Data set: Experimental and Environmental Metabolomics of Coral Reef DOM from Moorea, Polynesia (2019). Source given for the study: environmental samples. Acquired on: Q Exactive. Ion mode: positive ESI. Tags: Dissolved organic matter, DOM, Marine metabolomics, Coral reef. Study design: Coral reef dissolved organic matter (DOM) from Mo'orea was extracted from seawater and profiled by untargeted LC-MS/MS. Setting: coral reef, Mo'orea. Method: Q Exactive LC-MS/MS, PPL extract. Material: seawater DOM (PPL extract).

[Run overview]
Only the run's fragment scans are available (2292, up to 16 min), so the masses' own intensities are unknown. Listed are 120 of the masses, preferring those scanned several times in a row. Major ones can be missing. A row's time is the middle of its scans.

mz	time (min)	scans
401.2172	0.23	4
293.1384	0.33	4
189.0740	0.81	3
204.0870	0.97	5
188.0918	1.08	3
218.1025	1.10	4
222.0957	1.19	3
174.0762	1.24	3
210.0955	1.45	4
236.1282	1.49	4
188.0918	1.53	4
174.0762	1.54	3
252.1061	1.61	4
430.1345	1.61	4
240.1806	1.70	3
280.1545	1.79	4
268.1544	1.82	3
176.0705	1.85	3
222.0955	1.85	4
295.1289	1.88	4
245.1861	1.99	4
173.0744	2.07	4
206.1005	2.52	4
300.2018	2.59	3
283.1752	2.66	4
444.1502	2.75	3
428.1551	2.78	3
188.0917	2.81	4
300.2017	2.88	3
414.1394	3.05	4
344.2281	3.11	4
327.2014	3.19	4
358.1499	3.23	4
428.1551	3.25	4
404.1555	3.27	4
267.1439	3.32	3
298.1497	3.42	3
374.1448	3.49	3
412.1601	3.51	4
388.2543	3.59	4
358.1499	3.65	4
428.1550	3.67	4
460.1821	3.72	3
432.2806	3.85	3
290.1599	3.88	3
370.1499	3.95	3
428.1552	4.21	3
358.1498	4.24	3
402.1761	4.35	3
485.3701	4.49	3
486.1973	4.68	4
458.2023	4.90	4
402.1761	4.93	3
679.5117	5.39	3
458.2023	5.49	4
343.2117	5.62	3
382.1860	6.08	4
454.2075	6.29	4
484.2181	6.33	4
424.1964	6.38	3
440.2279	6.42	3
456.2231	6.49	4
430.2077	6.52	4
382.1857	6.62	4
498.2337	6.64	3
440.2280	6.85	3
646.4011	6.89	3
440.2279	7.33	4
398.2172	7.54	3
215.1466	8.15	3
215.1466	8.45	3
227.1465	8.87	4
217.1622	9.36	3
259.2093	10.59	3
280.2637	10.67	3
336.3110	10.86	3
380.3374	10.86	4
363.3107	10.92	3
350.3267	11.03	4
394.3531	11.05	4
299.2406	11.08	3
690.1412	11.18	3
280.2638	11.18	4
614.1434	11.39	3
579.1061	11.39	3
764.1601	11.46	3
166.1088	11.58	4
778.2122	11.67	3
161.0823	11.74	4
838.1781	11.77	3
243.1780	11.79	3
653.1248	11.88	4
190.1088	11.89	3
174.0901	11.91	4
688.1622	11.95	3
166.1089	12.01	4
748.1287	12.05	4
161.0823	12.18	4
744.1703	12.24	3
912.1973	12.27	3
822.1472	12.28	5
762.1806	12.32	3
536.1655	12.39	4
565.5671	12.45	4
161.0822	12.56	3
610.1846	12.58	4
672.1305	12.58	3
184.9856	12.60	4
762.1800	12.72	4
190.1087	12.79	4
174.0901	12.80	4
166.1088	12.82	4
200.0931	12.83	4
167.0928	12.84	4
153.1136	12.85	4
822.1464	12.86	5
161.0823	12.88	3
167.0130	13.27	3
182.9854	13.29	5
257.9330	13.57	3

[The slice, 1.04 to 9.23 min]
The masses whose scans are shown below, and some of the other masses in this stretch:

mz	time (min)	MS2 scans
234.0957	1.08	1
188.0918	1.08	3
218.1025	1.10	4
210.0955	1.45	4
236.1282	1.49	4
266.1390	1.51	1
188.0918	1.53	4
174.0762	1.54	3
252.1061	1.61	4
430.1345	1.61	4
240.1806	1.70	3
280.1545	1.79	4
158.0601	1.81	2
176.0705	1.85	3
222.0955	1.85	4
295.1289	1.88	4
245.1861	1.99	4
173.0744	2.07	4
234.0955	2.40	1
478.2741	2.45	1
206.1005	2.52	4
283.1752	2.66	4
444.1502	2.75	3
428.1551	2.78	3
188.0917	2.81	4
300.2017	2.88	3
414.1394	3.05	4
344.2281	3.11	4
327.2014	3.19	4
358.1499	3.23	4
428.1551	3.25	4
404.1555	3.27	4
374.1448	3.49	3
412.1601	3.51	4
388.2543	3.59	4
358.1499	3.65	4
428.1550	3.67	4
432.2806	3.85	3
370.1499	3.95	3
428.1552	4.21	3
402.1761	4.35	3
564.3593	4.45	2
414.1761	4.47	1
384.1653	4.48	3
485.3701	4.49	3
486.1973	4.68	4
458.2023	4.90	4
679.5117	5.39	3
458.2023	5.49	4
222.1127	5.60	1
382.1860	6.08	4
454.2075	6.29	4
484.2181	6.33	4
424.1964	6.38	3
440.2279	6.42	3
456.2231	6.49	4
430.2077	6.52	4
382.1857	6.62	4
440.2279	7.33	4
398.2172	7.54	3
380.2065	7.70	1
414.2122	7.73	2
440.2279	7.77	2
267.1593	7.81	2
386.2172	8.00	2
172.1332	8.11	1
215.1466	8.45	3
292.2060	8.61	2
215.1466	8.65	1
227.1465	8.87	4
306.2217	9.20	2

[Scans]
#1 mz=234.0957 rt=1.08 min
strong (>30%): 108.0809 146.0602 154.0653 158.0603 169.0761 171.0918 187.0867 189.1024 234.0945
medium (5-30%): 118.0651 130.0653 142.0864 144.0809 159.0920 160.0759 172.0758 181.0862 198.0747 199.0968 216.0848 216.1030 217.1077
Mass differences fit H2O to 216.0848. Fragments with one fitting formula: 144.0809 C10H10N+, 142.0864 C7H12NO2+, 130.0653 C9H8N+, 118.0651 C8H8N+, 108.0809 C7H10N+. Commonly read as 130.0653 (indole methylene), though other structures fit.

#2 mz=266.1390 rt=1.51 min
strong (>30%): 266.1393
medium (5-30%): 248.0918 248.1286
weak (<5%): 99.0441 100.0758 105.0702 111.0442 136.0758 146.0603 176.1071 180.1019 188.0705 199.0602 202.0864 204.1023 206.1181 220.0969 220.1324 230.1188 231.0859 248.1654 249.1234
Ion formula C14H20NO4+; adduct and structure open.
Annotated peaks:
  99.0441 C5H7O2+
  100.0758 C5H10NO+
  105.0702 C8H9+
  111.0442 C6H7O2+
  136.0758 C8H10NO+
  146.0603 C9H8NO+
  176.1071 C11H14NO+
  180.1019 C10H14NO2+
  188.0705 C11H10NO2+
  202.0864 C12H12NO2+
  204.1023 C12H14NO2+
  206.1181 C12H16NO2+
  220.0969 C12H14NO3+
  230.1188 C14H16NO2+
  248.1286 C14H18NO3+
  266.1393 precursor

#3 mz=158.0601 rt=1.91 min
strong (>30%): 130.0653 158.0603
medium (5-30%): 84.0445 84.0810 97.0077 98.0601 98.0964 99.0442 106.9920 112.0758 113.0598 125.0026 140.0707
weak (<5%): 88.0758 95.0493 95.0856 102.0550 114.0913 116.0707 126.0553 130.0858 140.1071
Best ion formula, uncertain: C10H8NO+.

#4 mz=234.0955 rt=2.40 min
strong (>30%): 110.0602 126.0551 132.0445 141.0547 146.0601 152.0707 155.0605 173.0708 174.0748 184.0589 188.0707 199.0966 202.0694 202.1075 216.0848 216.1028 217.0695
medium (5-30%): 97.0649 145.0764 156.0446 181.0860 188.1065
Mass differences fit NH3 to 217.0695, H2O to 216.0848, CH4O to 202.0694, C2H4O2 to 174.0748. Fragments with one fitting formula: 141.0547 C7H9O3+, 126.0551 C6H8NO2+, 110.0602 C6H8NO+, 97.0649 C6H9O+.

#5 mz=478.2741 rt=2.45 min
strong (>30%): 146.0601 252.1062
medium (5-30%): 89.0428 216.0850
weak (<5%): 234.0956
Candidate ion formulas, none certain: C25H40N3O4S+ 0.38.

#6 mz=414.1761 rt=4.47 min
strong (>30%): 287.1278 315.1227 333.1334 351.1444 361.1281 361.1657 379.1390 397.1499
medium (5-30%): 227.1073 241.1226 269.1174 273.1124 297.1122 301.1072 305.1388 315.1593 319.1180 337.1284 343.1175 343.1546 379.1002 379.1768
C19H28NO9+; most likely C19H24O9 as [M+NH4]+. No structure assigned.
Annotated peaks:
  227.1073 C15H15O2+
  241.1226 C16H17O2+
  269.1174 C17H17O3+
  273.1124 C16H17O4+
  287.1278 C17H19O4+
  297.1122 C18H17O4+
  301.1072 C17H17O5+
  305.1388 C17H21O5+
  315.1227 C18H19O5+
  319.1180 C17H19O6+
  333.1334 C18H21O6+
  337.1284 C17H21O7+
  343.1175 C19H19O6+
  351.1444 C18H23O7+
  361.1281 C19H21O7+
  379.1390 C19H23O8+
  397.1499 C19H25O9+

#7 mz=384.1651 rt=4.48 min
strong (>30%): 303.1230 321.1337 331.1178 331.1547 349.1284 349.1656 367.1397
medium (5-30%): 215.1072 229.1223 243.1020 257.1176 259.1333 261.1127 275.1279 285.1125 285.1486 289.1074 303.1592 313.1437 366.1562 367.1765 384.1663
Ion formula C18H26NO8+; adduct and structure open.
Annotated peaks:
  215.1072 C14H15O2+
  229.1223 C15H17O2+
  243.1020 C15H15O3+
  257.1176 C16H17O3+
  259.1333 C16H19O3+
  261.1127 C15H17O4+
  275.1279 C16H19O4+
  285.1125 C17H17O4+
  289.1074 C16H17O5+
  303.1230 C17H19O5+
  321.1337 C17H21O6+
  331.1178 C18H19O6+
  349.1284 C18H21O7+
  366.1562 C18H24NO7+
  367.1397 C18H23O8+
  384.1663 precursor

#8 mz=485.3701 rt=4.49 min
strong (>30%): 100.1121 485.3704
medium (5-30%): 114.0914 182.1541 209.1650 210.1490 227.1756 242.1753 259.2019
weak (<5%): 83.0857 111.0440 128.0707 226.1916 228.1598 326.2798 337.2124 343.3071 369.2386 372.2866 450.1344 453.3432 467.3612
C25H49N4O5+; most likely C25H48N4O5 as [M+H]+. No structure assigned. Likely class: Carboxylic acids and derivatives.
Annotated peaks:
  83.0857 C6H11+
  100.1121 C6H14N+
  111.0440 C6H7O2+
  114.0914 C6H12NO+
  128.0707 C6H10NO2+
  182.1541 C11H20NO+
  209.1650 C12H21N2O+
  210.1490 C12H20NO2+
  226.1916 C12H24N3O+
  227.1756 C12H23N2O2+
  228.1598 C12H22NO3+
  242.1753 C13H24NO3+
  259.2019 C13H27N2O3+
  343.3071 C18H39N4O2+
  369.2386 C19H33N2O5+
  372.2866 C19H38N3O4+
  453.3432 C24H45N4O4+
  467.3612 C25H47N4O4+
  485.3704 precursor

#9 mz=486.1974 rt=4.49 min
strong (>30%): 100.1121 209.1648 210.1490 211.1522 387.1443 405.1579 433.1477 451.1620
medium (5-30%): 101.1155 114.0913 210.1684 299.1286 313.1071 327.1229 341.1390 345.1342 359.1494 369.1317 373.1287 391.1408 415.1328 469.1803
Ion formula C22H32NO11+; adduct and structure open.
Annotated peaks:
  210.1490 C12H20NO2+
  327.1229 C19H19O5+
  341.1390 C20H21O5+
  345.1342 C19H21O6+
  359.1494 C20H23O6+
  373.1287 C20H21O7+
  387.1443 C21H23O7+
  451.1620 C22H27O10+

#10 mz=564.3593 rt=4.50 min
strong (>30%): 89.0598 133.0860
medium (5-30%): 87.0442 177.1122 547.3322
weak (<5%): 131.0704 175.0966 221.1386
C24H50O13, seen as [M+NH4]+. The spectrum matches dodecaethylene glycol, OCCOCCOCCOCCOCCOCCOCCOCCOCCOCCOCCOCCO (MSI level 2). Stereochemistry is not determined. Belongs to Organooxygen compounds.
Annotated peaks:
  87.0442 C4H7O2+
  89.0598 C4H9O2+ (*CCOCCO)
  131.0704 C6H11O3+
  133.0860 C6H13O3+ (*CCOCCOCCO)
  175.0966 C8H15O4+
  177.1122 C8H17O4+ (*CCOCCOCCOCCO)
  221.1386 C10H21O5+ (*CCOCCOCCOCCOCCO)
  547.3322 C24H51O13+

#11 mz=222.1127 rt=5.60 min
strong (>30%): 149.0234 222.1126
Ion formula C12H16NO3+; adduct and structure open. Likely class: Benzene and substituted derivatives.
Annotated peaks:
  149.0234 C8H5O3+
  222.1126 precursor

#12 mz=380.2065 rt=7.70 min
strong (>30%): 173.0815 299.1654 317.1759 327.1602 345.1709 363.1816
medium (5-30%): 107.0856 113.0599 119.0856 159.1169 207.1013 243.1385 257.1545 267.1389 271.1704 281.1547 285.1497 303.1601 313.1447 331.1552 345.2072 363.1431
C20H30NO6+; most likely C20H26O6 as [M+NH4]+. No structure assigned.
Annotated peaks:
  107.0856 C8H11+
  113.0599 C6H9O2+
  119.0856 C9H11+
  159.1169 C12H15+
  173.0815 C8H13O4+
  207.1013 C12H15O3+
  243.1385 C16H19O2+
  257.1545 C17H21O2+
  267.1389 C18H19O2+
  271.1704 C18H23O2+
  281.1547 C19H21O2+
  285.1497 C18H21O3+
  299.1654 C19H23O3+
  303.1601 C18H23O4+
  313.1447 C19H21O4+
  317.1759 C19H25O4+
  327.1602 C20H23O4+
  331.1552 C19H23O5+
  345.1709 C20H25O5+
  363.1816 C20H27O6+

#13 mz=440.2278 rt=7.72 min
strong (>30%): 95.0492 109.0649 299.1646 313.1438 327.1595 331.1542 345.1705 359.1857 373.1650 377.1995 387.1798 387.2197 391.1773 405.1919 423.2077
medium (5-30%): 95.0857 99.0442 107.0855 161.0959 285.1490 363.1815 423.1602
C22H34NO8+; most likely C22H30O8 as [M+NH4]+. No structure assigned.
Annotated peaks:
  95.0492 C6H7O+
  95.0857 C7H11+
  99.0442 C5H7O2+
  107.0855 C8H11+
  109.0649 C7H9O+
  161.0959 C11H13O+
  299.1646 C19H23O3+
  313.1438 C19H21O4+
  327.1595 C20H23O4+
  331.1542 C19H23O5+
  345.1705 C20H25O5+
  359.1857 C21H27O5+
  363.1815 C20H27O6+
  373.1650 C21H25O6+
  387.1798 C22H27O6+
  405.1919 C22H29O7+

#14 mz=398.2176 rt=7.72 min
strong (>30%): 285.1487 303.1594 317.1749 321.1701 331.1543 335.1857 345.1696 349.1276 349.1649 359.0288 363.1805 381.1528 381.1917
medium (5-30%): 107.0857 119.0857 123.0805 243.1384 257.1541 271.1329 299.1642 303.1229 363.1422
C20H32NO7+; most likely C20H28O7 as [M+NH4]+. No structure assigned.
Annotated peaks:
  107.0857 C8H11+
  119.0857 C9H11+
  123.0805 C8H11O+
  257.1541 C17H21O2+
  271.1329 C17H19O3+
  285.1487 C18H21O3+
  299.1642 C19H23O3+
  303.1229 C17H19O5+
  303.1594 C18H23O4+
  317.1749 C19H25O4+
  321.1701 C18H25O5+
  331.1543 C19H23O5+
  335.1857 C19H27O5+
  345.1696 C20H25O5+
  349.1649 C19H25O6+
  363.1805 C20H27O6+
  381.1917 C20H29O7+

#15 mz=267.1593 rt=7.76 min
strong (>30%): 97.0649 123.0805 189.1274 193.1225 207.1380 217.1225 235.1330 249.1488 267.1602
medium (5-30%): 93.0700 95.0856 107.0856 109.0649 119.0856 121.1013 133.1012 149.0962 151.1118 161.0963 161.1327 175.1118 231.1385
Ion formula C15H23O4+; adduct and structure open.
Annotated peaks:
  93.0700 C7H9+
  95.0856 C7H11+
  97.0649 C6H9O+
  107.0856 C8H11+
  109.0649 C7H9O+
  119.0856 C9H11+
  121.1013 C9H13+
  123.0805 C8H11O+
  133.1012 C10H13+
  149.0962 C10H13O+
  151.1118 C10H15O+
  161.0963 C11H13O+
  161.1327 C12H17+
  175.1118 C12H15O+
  189.1274 C13H17O+
  193.1225 C12H17O2+
  207.1380 C13H19O2+
  217.1225 C14H17O2+
  231.1385 C15H19O2+
  235.1330 C14H19O3+
  249.1488 C15H21O3+
  267.1602 precursor

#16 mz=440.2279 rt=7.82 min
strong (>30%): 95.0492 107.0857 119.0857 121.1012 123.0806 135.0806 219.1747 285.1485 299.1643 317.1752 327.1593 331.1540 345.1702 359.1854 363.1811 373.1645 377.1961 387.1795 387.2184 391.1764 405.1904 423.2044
C22H34NO8+; most likely C22H30O8 as [M+NH4]+. No structure assigned.
Annotated peaks:
  95.0492 C6H7O+
  107.0857 C8H11+
  119.0857 C9H11+
  121.1012 C9H13+
  123.0806 C8H11O+
  135.0806 C9H11O+
  219.1747 C15H23O+
  299.1643 C19H23O3+
  317.1752 C19H25O4+
  327.1593 C20H23O4+
  331.1540 C19H23O5+
  345.1702 C20H25O5+
  359.1854 C21H27O5+
  363.1811 C20H27O6+
  373.1645 C21H25O6+
  377.1961 C21H29O6+
  387.1795 C22H27O6+
  391.1764 C21H27O7+
  405.1904 C22H29O7+

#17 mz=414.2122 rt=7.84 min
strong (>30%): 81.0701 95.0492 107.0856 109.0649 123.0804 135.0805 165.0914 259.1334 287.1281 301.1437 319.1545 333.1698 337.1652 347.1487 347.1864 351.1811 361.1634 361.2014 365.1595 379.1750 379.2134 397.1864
C20H32NO8+; most likely C20H28O8 as [M+NH4]+. No structure assigned.
Annotated peaks:
  81.0701 C6H9+
  95.0492 C6H7O+
  107.0856 C8H11+
  109.0649 C7H9O+
  123.0804 C8H11O+
  135.0805 C9H11O+
  165.0914 C10H13O2+
  287.1281 C17H19O4+
  301.1437 C18H21O4+
  319.1545 C18H23O5+
  333.1698 C19H25O5+
  337.1652 C18H25O6+
  347.1487 C19H23O6+
  351.1811 C19H27O6+
  365.1595 C19H25O7+
  379.1750 C20H27O7+
  397.1864 C20H29O8+

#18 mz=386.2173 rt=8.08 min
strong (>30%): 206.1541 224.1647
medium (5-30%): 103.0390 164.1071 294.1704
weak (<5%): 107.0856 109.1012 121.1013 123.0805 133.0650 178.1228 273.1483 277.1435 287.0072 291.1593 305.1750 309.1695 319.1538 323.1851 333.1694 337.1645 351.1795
C19H32NO7+; most likely C19H31NO7 as [M+H]+. No structure assigned.
Annotated peaks:
  103.0390 C4H7O3+
  164.1071 C10H14NO+
  206.1541 C13H20NO+
  224.1647 C13H22NO2+
  294.1704 C16H24NO4+
  337.1645 C18H25O6+

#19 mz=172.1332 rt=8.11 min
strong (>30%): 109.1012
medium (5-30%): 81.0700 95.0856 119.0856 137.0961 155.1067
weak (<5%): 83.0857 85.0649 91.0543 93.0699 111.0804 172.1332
C9H18NO2+; most likely C9H14O2 as [M+NH4]+. No structure assigned.
Annotated peaks:
  81.0700 C6H9+
  83.0857 C6H11+
  95.0856 C7H11+
  109.1012 C8H13+
  119.0856 C9H11+
  137.0961 C9H13O+
  155.1067 C9H15O2+
  172.1332 precursor

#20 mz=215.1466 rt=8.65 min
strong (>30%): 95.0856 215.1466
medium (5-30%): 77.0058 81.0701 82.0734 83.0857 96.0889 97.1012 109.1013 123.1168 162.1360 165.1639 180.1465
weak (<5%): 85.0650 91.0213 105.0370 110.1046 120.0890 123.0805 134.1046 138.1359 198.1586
C12H23OS+; most likely C12H22OS as [M+H]+. No structure assigned.
Annotated peaks:
  77.0058 C2H5OS+
  81.0701 C6H9+
  83.0857 C6H11+
  85.0650 C5H9O+
  91.0213 C3H7OS+
  95.0856 C7H11+
  97.1012 C7H13+
  105.0370 C4H9OS+
  109.1013 C8H13+
  123.0805 C8H11O+
  123.1168 C9H15+
  165.1639 C12H21+
  215.1466 precursor
Possible structures for C12H22OS [M+H]+ (probability):
  O=S=C1CCCCCCCCCCC1 (in silico) (13%)
  other (87%)

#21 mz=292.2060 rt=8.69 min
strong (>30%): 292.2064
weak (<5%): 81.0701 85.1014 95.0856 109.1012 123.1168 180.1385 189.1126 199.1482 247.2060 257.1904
Best ion formula, uncertain: C21H26N+. This spectrum alone may not be enough to confirm it.
Annotated peaks:
  81.0701 C6H9+
  85.1014 C6H13+
  95.0856 C7H11+
  109.1012 C8H13+
  123.1168 C9H15+
  199.1482 C15H19+
  292.2064 precursor

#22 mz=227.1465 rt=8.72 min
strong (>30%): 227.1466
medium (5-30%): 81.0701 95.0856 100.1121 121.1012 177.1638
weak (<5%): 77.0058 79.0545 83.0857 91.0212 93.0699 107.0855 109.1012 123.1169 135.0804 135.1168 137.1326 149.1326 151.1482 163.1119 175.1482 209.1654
C13H23OS+; most likely C13H22OS as [M+H]+. No structure assigned. This scan alone may not settle the call.
Annotated peaks:
  77.0058 C2H5OS+
  79.0545 C6H7+
  81.0701 C6H9+
  83.0857 C6H11+
  91.0212 C3H7OS+
  93.0699 C7H9+
  95.0856 C7H11+
  107.0855 C8H11+
  109.1012 C8H13+
  121.1012 C9H13+
  123.1169 C9H15+
  135.1168 C10H15+
  137.1326 C10H17+
  149.1326 C11H17+
  151.1482 C11H19+
  163.1119 C11H15O+
  175.1482 C13H19+
  177.1638 C13H21+
  227.1466 precursor

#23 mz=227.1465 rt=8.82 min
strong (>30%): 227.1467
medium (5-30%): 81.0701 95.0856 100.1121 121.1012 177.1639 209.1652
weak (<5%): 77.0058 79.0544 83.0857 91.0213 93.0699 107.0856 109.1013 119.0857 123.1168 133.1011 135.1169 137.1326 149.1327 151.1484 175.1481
C13H23OS+; most likely C13H22OS as [M+H]+. No structure assigned. This scan alone may not settle the call.
Annotated peaks:
  77.0058 C2H5OS+
  79.0544 C6H7+
  81.0701 C6H9+
  83.0857 C6H11+
  91.0213 C3H7OS+
  93.0699 C7H9+
  95.0856 C7H11+
  107.0856 C8H11+
  109.1013 C8H13+
  121.1012 C9H13+
  123.1168 C9H15+
  135.1169 C10H15+
  137.1326 C10H17+
  151.1484 C11H19+
  175.1481 C13H19+
  177.1639 C13H21+
  227.1467 precursor

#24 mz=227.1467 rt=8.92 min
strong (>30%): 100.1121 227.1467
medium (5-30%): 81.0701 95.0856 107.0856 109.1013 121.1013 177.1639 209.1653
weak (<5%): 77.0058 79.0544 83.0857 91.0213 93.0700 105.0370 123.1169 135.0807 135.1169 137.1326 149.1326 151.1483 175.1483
C13H23OS+; most likely C13H22OS as [M+H]+. No structure assigned. This scan alone may not settle the call.
Annotated peaks:
  77.0058 C2H5OS+
  79.0544 C6H7+
  81.0701 C6H9+
  83.0857 C6H11+
  91.0213 C3H7OS+
  93.0700 C7H9+
  95.0856 C7H11+
  105.0370 C4H9OS+
  107.0856 C8H11+
  109.1013 C8H13+
  121.1013 C9H13+
  123.1169 C9H15+
  135.1169 C10H15+
  137.1326 C10H17+
  151.1483 C11H19+
  175.1483 C13H19+
  177.1639 C13H21+
  227.1467 precursor

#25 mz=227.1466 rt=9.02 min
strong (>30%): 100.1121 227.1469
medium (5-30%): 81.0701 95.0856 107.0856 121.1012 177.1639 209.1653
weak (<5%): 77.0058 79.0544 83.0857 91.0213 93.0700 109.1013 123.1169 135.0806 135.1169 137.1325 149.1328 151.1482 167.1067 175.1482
Ion formula C13H23OS+; adduct and structure open. This scan alone may not settle the call.

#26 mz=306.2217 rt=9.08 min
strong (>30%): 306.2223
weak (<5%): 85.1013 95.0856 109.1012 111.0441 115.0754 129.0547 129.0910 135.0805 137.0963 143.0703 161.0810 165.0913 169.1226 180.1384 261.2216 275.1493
Fragments with one fitting formula: 129.0910 C7H13O2+, 115.0754 C6H11O2+, 109.1012 C8H13+, 95.0856 C7H11+, 85.1013 C6H13+.

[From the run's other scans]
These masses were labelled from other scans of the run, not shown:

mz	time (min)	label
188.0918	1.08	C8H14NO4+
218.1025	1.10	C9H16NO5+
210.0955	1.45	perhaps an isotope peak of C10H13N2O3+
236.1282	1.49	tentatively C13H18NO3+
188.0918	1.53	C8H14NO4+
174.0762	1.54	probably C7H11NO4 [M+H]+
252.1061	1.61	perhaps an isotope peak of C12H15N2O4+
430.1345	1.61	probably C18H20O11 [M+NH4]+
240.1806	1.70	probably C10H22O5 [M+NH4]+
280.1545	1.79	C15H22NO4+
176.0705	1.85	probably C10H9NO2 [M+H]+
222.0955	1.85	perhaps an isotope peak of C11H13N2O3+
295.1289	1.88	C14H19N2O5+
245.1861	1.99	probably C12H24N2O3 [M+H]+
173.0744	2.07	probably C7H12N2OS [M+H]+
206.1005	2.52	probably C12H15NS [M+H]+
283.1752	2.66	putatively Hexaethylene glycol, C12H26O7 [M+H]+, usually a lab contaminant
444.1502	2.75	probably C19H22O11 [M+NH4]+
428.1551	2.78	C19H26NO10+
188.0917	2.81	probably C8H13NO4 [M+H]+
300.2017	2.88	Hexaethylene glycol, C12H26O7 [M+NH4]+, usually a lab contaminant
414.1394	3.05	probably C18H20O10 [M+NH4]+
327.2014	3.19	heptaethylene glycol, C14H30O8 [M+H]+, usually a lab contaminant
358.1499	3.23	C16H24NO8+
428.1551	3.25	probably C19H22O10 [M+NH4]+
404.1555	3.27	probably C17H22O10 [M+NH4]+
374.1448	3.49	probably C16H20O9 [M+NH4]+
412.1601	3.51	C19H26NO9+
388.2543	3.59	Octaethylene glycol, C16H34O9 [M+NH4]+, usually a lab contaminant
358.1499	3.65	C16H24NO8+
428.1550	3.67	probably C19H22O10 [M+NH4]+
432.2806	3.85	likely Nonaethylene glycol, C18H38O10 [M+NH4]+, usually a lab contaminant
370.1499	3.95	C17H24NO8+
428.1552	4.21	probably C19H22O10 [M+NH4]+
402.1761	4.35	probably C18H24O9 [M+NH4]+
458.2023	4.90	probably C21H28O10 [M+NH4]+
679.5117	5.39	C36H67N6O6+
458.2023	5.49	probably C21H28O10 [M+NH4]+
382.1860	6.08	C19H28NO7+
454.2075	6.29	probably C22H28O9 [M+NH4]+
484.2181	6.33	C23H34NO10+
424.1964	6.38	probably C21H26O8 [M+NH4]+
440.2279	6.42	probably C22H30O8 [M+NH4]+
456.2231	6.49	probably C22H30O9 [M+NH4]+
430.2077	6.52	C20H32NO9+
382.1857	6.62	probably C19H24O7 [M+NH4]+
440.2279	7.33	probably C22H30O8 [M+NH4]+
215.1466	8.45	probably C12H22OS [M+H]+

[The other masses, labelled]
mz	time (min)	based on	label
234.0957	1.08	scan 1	unlabelled
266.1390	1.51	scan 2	C14H20NO4+
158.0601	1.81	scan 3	tentatively C10H8NO+
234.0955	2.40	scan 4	unlabelled
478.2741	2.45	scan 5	unlabelled
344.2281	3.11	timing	probably [M+NH4]+ of the molecule that gives 327.2014 (heptaethylene glycol), usually a lab contaminant
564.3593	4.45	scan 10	putatively dodecaethylene glycol, C24H50O13 [M+NH4]+, usually a lab contaminant
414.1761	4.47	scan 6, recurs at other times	probably C19H24O9 [M+NH4]+ (perhaps background, or a peak's tail)
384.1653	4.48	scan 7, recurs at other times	C18H26NO8+ (perhaps background, or a peak's tail)
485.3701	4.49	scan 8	probably C25H48N4O5 [M+H]+
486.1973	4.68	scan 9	C22H32NO11+
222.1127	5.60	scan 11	C12H16NO3+
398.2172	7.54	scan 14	probably C20H28O7 [M+NH4]+
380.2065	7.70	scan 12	probably C20H26O6 [M+NH4]+
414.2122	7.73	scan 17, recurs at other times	probably C20H28O8 [M+NH4]+ (perhaps background, or a peak's tail)
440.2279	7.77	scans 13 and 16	probably C22H30O8 [M+NH4]+
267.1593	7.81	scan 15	C15H23O4+
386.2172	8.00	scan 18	probably C19H31NO7 [M+H]+
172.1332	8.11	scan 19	probably C9H14O2 [M+NH4]+
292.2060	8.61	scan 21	tentatively C21H26N+
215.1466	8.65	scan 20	probably C12H22OS [M+H]+
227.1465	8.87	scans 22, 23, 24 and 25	probably C13H22OS [M+H]+
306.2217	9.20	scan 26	unlabelled

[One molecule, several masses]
- At 3.19 min, 2 masses probably come from one molecule, heptaethylene glycol (C14H30O8), usually a lab contaminant: 327.2014 [M+H]+ and 344.2281 [M+NH4]+.